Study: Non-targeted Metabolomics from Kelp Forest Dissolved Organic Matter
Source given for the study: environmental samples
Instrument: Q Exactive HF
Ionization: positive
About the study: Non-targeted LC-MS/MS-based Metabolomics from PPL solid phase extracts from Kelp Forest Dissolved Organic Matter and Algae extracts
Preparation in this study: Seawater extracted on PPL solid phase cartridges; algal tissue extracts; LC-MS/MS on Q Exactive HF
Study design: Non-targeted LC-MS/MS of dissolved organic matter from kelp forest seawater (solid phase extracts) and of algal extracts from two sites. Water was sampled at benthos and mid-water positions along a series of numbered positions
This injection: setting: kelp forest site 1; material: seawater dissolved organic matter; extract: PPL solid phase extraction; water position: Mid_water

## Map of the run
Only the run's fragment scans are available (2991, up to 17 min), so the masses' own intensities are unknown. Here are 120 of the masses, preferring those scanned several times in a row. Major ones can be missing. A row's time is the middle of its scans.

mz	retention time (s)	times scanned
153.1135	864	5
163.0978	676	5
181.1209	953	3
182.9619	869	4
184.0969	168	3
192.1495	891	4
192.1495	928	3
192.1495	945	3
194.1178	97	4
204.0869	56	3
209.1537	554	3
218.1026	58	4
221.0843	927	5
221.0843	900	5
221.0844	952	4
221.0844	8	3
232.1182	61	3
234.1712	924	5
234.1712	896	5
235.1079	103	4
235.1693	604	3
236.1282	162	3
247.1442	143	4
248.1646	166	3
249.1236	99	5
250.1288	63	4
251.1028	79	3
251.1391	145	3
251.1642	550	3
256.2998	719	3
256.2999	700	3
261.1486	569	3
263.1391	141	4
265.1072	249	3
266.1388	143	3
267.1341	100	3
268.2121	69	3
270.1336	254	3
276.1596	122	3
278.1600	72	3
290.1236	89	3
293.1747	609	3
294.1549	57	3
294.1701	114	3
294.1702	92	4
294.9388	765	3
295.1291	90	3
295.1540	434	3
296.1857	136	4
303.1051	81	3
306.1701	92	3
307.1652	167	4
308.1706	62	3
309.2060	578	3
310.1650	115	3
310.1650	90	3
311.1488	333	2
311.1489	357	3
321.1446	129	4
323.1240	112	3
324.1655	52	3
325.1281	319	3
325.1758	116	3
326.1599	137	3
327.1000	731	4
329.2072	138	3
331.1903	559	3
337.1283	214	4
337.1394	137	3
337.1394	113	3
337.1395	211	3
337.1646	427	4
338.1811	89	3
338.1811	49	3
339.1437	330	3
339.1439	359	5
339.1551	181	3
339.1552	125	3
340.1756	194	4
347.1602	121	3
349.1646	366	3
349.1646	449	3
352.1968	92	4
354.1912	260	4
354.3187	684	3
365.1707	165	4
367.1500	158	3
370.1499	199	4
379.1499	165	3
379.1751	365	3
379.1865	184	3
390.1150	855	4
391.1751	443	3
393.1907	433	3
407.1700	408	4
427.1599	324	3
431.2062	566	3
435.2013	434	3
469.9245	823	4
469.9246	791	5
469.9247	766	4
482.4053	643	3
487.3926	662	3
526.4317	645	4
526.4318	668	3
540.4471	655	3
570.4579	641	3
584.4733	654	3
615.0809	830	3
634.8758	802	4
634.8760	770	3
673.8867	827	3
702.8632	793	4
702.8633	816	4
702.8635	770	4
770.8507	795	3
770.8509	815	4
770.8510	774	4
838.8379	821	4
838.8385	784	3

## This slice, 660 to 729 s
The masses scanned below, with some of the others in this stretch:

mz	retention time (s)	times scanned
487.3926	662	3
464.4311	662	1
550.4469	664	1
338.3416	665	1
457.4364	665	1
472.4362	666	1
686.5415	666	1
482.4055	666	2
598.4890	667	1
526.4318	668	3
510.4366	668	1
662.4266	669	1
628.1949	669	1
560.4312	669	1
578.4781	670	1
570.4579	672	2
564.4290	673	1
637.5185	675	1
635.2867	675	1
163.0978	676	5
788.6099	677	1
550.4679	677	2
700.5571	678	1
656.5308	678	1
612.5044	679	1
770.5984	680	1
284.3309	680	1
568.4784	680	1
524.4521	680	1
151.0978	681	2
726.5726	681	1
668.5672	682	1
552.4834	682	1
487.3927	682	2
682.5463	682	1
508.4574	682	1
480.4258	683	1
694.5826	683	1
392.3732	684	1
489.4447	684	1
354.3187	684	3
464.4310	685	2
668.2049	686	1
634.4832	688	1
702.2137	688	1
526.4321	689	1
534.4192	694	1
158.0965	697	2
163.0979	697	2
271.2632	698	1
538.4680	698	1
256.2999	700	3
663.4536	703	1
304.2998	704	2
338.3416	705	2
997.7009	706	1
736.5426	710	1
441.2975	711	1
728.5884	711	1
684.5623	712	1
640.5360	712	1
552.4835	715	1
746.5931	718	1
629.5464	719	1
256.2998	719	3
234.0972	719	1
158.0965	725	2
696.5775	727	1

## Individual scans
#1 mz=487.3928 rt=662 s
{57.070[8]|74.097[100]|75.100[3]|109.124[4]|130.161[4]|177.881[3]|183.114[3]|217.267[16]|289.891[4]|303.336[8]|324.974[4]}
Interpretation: Ranked ion formulas (unconfirmed): C27H55N2O3S+, score 0.15. Small ions: 74.097 C4H12N+, 57.070 C4H9+.

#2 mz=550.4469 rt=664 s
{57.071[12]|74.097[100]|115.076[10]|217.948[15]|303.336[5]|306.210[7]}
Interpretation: Ranked ion formulas (unconfirmed): C33H60NO5+, score 0.71. If C33H60NO5+: fragment formulas: 115.076 C6H11O2+, 57.071 C4H9+.

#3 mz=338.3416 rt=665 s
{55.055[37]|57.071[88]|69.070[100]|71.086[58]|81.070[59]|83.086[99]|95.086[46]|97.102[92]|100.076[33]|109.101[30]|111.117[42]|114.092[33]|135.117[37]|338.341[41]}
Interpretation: Lipid FA 22:1 amide (C22H43NO, [M+H]+), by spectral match. Double-bond position and branching are not determined. Compound class: fatty acid amide.
Peaks: 55.055 C4H7+; 57.071 C4H9+; 69.070 C5H9+; 71.086 C5H11+; 81.070 C6H9+; 83.086 C6H11+; 95.086 C7H11+; 97.102 C7H13+; 100.076 C5H10NO+; 109.101 C8H13+; 111.117 C8H15+; 114.092 C6H12NO+; 135.117 C10H15+; 338.341 C22H44NO+ precursor

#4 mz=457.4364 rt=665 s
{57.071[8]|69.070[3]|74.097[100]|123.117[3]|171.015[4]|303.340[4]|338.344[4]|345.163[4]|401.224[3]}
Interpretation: Ranked ion formulas (unconfirmed): C27H57N2O3+, score 0.53. Top candidate: [M+H]+ of C27H56N2O3. If C27H57N2O3+: peaks explained: 74.097 C4H12N+, 57.071 C4H9+.

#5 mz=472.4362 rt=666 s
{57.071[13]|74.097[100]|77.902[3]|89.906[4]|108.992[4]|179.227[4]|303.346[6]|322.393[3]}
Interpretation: Best ion formula, uncertain: C28H58NO4+.
Peaks: 57.071 C4H9+; 74.097 C4H12N+

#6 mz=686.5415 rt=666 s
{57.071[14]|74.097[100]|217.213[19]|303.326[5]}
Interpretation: Small ions: 74.097 C4H12N+, 57.071 C4H9+.

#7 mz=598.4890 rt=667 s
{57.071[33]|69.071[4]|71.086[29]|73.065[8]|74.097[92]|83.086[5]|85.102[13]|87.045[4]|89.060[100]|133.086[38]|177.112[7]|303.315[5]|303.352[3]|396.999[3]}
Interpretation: Composition C31H68NO9+; not identified further. Class: Organooxygen compounds.
Peaks: 57.071 C4H9+; 71.086 C5H11+; 73.065 C4H9O+; 83.086 C6H11+; 85.102 C6H13+

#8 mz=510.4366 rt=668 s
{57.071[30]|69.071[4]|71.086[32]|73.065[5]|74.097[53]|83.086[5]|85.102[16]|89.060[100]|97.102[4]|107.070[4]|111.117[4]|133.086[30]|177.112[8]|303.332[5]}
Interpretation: Composition C27H60NO7+; not identified further. Class: Organooxygen compounds.
Peaks: 57.071 C4H9+; 69.071 C5H9+; 71.086 C5H11+; 73.065 C4H9O+; 83.086 C6H11+; 85.102 C6H13+; 97.102 C7H13+; 107.070 C4H11O3+

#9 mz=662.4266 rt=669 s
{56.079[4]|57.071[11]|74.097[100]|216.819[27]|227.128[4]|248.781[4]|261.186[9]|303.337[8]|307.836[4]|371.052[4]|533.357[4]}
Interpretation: Ranked ion formulas (unconfirmed): C37H60NO9+, score 0.49. Small ions: 74.097 C4H12N+, 57.071 C4H9+.

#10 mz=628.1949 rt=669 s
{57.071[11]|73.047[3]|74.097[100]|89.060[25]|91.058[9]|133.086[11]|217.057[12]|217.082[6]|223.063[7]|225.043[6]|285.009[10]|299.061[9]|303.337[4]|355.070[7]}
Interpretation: Likely siloxane background ion.

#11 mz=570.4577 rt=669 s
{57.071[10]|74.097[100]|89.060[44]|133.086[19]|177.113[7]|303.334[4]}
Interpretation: Best ion formula, uncertain: C29H64NO9+. Class: Organooxygen compounds.
Peaks: 57.071 C4H9+; 89.060 C4H9O2+; 133.086 C6H13O3+; 177.113 C8H17O4+

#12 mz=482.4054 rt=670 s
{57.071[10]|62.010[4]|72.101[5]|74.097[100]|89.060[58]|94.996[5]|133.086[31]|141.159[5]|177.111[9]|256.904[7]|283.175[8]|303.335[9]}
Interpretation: Composition C25H56NO7+; not identified further. Class: Organooxygen compounds.
Peaks: 57.071 C4H9+; 283.175 C12H27O7+

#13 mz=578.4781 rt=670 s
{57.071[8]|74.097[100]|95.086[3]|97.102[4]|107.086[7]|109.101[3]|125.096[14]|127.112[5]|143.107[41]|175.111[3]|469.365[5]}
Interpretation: Level 4: C35H64NO5+.
Peaks: 57.071 C4H9+; 107.086 C8H11+; 125.096 C8H13O+; 127.112 C8H15O+; 143.107 C8H15O2+

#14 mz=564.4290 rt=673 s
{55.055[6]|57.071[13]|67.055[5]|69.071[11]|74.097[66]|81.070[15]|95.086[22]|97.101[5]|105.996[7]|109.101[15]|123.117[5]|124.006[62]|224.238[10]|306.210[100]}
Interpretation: Ranked ion formulas (unconfirmed): C30H62NO6S+, score 0.88. If C30H62NO6S+: fragment formulas: 306.210 C15H32NO3S+, 224.238 C15H30N+, 123.117 C9H15+, 109.101 C8H13+, 97.101 C7H13+, 95.086 C7H11+, 81.070 C6H9+, 69.071 C5H9+, 67.055 C5H7+, 57.071 C4H9+, 55.055 C4H7+.

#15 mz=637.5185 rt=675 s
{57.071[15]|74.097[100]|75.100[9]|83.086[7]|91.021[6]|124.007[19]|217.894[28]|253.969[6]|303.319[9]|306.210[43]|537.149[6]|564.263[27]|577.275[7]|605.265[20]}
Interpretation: Ranked ion formulas (unconfirmed): C34H73N2O6S+, score 0.12. Small ions: 83.086 C6H11+, 74.097 C4H12N+.

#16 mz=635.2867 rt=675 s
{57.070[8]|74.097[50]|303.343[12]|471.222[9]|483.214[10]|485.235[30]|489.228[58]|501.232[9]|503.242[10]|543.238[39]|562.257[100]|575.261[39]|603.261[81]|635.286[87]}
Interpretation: Ion C37H39N4O6+, likely [M+H]+ of C37H38N4O6; structure open. Class: Tetrapyrroles and derivatives.
Peaks: 57.070 C4H9+; 74.097 C4H12N+; 485.235 C32H29N4O+; 489.228 C30H33O6+; 503.242 C29H33N3O5+•; 543.238 C31H33N3O6+•; 603.261 C36H35N4O5+ loss of CH4O; 635.286 C37H39N4O6+ precursor

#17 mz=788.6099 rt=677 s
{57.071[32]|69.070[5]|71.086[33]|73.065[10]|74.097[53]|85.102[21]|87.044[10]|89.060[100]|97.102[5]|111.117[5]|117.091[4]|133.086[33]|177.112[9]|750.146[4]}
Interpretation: Composition C40H86NO13+; not identified further. Class: Organooxygen compounds.
Peaks: 57.071 C4H9+; 69.070 C5H9+; 71.086 C5H11+; 73.065 C4H9O+; 85.102 C6H13+; 87.044 C4H7O2+; 89.060 C4H9O2+; 97.102 C7H13+; 111.117 C8H15+; 117.091 C6H13O2+; 133.086 C6H13O3+; 177.112 C8H17O4+

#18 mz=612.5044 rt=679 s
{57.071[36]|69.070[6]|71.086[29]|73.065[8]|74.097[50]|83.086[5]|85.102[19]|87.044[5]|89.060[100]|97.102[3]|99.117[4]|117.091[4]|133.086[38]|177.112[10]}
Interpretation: Composition C32H70NO9+; not identified further. Class: Organooxygen compounds.
Peaks: 57.071 C4H9+; 69.070 C5H9+; 71.086 C5H11+; 73.065 C4H9O+; 83.086 C6H11+; 85.102 C6H13+; 87.044 C4H7O2+; 117.091 C6H13O2+

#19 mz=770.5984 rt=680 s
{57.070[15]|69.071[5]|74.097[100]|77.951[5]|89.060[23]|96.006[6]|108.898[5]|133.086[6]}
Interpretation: Best ion formula, uncertain: C40H84NO12+. Another ion of the same compound would help confirm this.
Peaks: 57.070 C4H9+; 69.071 C5H9+; 74.097 C4H12N+; 89.060 C4H9O2+; 133.086 C6H13O3+

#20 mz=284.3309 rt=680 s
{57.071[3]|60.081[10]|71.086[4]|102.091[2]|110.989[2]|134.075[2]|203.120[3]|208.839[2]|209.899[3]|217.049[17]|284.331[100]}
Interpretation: Composition C19H42N+; not identified further.

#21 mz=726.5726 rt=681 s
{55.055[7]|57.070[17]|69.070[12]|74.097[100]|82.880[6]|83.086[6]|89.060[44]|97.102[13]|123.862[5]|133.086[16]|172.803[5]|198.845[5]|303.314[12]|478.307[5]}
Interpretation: Best ion formula, uncertain: C38H80NO11+. Another ion of the same compound would help confirm this.
Peaks: 55.055 C4H7+; 57.070 C4H9+; 69.070 C5H9+; 74.097 C4H12N+; 83.086 C6H11+; 97.102 C7H13+

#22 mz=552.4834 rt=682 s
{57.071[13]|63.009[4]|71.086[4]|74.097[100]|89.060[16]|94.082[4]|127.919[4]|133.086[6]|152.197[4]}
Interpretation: Composition C30H66NO7+; not identified further. Class: Organooxygen compounds. A better scan would help confirm this.
Peaks: 57.071 C4H9+; 71.086 C5H11+

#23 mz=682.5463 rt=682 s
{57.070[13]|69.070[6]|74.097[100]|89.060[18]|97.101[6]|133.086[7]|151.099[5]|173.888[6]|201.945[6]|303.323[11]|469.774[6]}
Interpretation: Best ion formula, uncertain: C36H76NO10+. Another ion of the same compound would help confirm this.
Peaks: 57.070 C4H9+; 69.070 C5H9+; 74.097 C4H12N+; 97.101 C7H13+

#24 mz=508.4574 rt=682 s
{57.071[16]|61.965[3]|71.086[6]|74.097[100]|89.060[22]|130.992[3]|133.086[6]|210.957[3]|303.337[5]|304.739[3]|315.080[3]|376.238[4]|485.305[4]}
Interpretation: Composition C28H62NO6+; not identified further. Class: Organooxygen compounds. A better scan would help confirm this.
Peaks: 57.071 C4H9+; 71.086 C5H11+

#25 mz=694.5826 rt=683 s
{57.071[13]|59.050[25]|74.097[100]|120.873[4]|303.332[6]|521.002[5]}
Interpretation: Ranked ion formulas (unconfirmed): C38H80NO9+, score 0.41. Small ions: 74.097 C4H12N+, 57.071 C4H9+.

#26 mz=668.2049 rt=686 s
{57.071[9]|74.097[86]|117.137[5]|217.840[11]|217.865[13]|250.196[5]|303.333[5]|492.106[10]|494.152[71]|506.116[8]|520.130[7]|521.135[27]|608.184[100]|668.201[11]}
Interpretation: Precursor loses C2H4O2 to 608.184. Small ions: 74.097 C4H12N+.

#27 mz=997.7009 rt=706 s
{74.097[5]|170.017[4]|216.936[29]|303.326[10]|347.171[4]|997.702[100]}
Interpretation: Composition C50H102NaO17+; not identified further. Another ion of the same compound would help confirm this.

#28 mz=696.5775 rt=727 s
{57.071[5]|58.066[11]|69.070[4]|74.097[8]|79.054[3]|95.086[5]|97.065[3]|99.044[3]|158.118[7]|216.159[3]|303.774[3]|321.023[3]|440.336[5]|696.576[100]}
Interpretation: Best ion formula, uncertain: C41H78NO7+.
Peaks: 57.071 C4H9+; 58.066 C3H8N+; 69.070 C5H9+; 74.097 C4H12N+; 79.054 C6H7+; 95.086 C7H11+; 97.065 C6H9O+; 99.044 C5H7O2+; 158.118 C8H16NO2+; 696.576 C41H78NO7+ precursor

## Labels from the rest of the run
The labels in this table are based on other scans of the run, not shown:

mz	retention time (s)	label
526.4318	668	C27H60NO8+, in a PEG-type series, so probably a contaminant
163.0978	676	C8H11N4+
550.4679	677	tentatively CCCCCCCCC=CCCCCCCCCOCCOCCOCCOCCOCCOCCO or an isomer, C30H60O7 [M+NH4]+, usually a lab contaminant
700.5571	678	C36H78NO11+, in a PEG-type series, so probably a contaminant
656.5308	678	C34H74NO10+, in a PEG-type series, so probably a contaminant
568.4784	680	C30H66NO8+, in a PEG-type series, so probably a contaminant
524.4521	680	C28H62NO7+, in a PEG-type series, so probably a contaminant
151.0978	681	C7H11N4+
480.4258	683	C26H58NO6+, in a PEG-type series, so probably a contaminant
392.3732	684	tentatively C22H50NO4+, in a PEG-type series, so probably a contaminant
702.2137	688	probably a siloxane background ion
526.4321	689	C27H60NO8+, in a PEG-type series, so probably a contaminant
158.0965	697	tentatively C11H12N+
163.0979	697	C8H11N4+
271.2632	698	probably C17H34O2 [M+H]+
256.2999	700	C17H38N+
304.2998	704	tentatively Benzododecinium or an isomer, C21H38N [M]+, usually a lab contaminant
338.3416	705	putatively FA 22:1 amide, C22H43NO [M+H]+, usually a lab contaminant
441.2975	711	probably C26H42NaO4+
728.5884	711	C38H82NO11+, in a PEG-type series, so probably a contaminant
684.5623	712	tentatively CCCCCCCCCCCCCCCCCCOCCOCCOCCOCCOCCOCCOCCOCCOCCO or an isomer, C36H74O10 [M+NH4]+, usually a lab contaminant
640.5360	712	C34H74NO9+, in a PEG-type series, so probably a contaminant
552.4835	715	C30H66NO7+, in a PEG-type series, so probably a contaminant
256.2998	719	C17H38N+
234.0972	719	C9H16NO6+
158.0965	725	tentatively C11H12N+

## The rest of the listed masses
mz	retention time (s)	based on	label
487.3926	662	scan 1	unlabelled
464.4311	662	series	likely a PEG-type polymer or detergent, in a series 44.026 Da apart in neutral mass
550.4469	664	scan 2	unlabelled
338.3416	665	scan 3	putatively FA 22:1 amide, C22H43NO [M+H]+, usually a lab contaminant
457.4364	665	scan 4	unlabelled
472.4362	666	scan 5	tentatively C28H58NO4+
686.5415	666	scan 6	unlabelled
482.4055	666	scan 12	C25H56NO7+, in a PEG-type series, so probably a contaminant
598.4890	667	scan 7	C31H68NO9+, in a PEG-type series, so probably a contaminant
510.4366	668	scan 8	C27H60NO7+, in a PEG-type series, so probably a contaminant
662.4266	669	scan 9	unlabelled
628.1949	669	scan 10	probably a siloxane background ion
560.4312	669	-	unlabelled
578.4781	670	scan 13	C35H64NO5+
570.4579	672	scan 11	tentatively C29H64NO9+, in a PEG-type series, so probably a contaminant
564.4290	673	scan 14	unlabelled
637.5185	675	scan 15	unlabelled
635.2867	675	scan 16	probably C37H38N4O6 [M+H]+
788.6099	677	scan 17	C40H86NO13+
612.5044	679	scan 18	C32H70NO9+, in a PEG-type series, so probably a contaminant
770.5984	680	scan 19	tentatively C40H84NO12+, in a PEG-type series, so probably a contaminant
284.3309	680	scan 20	probably C19H42N+
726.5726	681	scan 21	tentatively C38H80NO11+, in a PEG-type series, so probably a contaminant
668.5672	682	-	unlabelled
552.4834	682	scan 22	probably C30H66NO7+, in a PEG-type series, so probably a contaminant
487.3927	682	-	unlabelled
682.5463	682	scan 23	tentatively C36H76NO10+, in a PEG-type series, so probably a contaminant
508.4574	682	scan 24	probably C28H62NO6+, in a PEG-type series, so probably a contaminant
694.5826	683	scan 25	unlabelled
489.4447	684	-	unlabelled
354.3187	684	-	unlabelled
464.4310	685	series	likely a PEG-type polymer or detergent, in a series 44.026 Da apart in neutral mass
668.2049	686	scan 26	unlabelled
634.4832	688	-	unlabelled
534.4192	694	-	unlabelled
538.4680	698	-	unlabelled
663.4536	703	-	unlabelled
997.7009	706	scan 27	probably C50H102NaO17+
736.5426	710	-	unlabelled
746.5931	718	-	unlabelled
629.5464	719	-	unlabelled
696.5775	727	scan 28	tentatively C41H78NO7+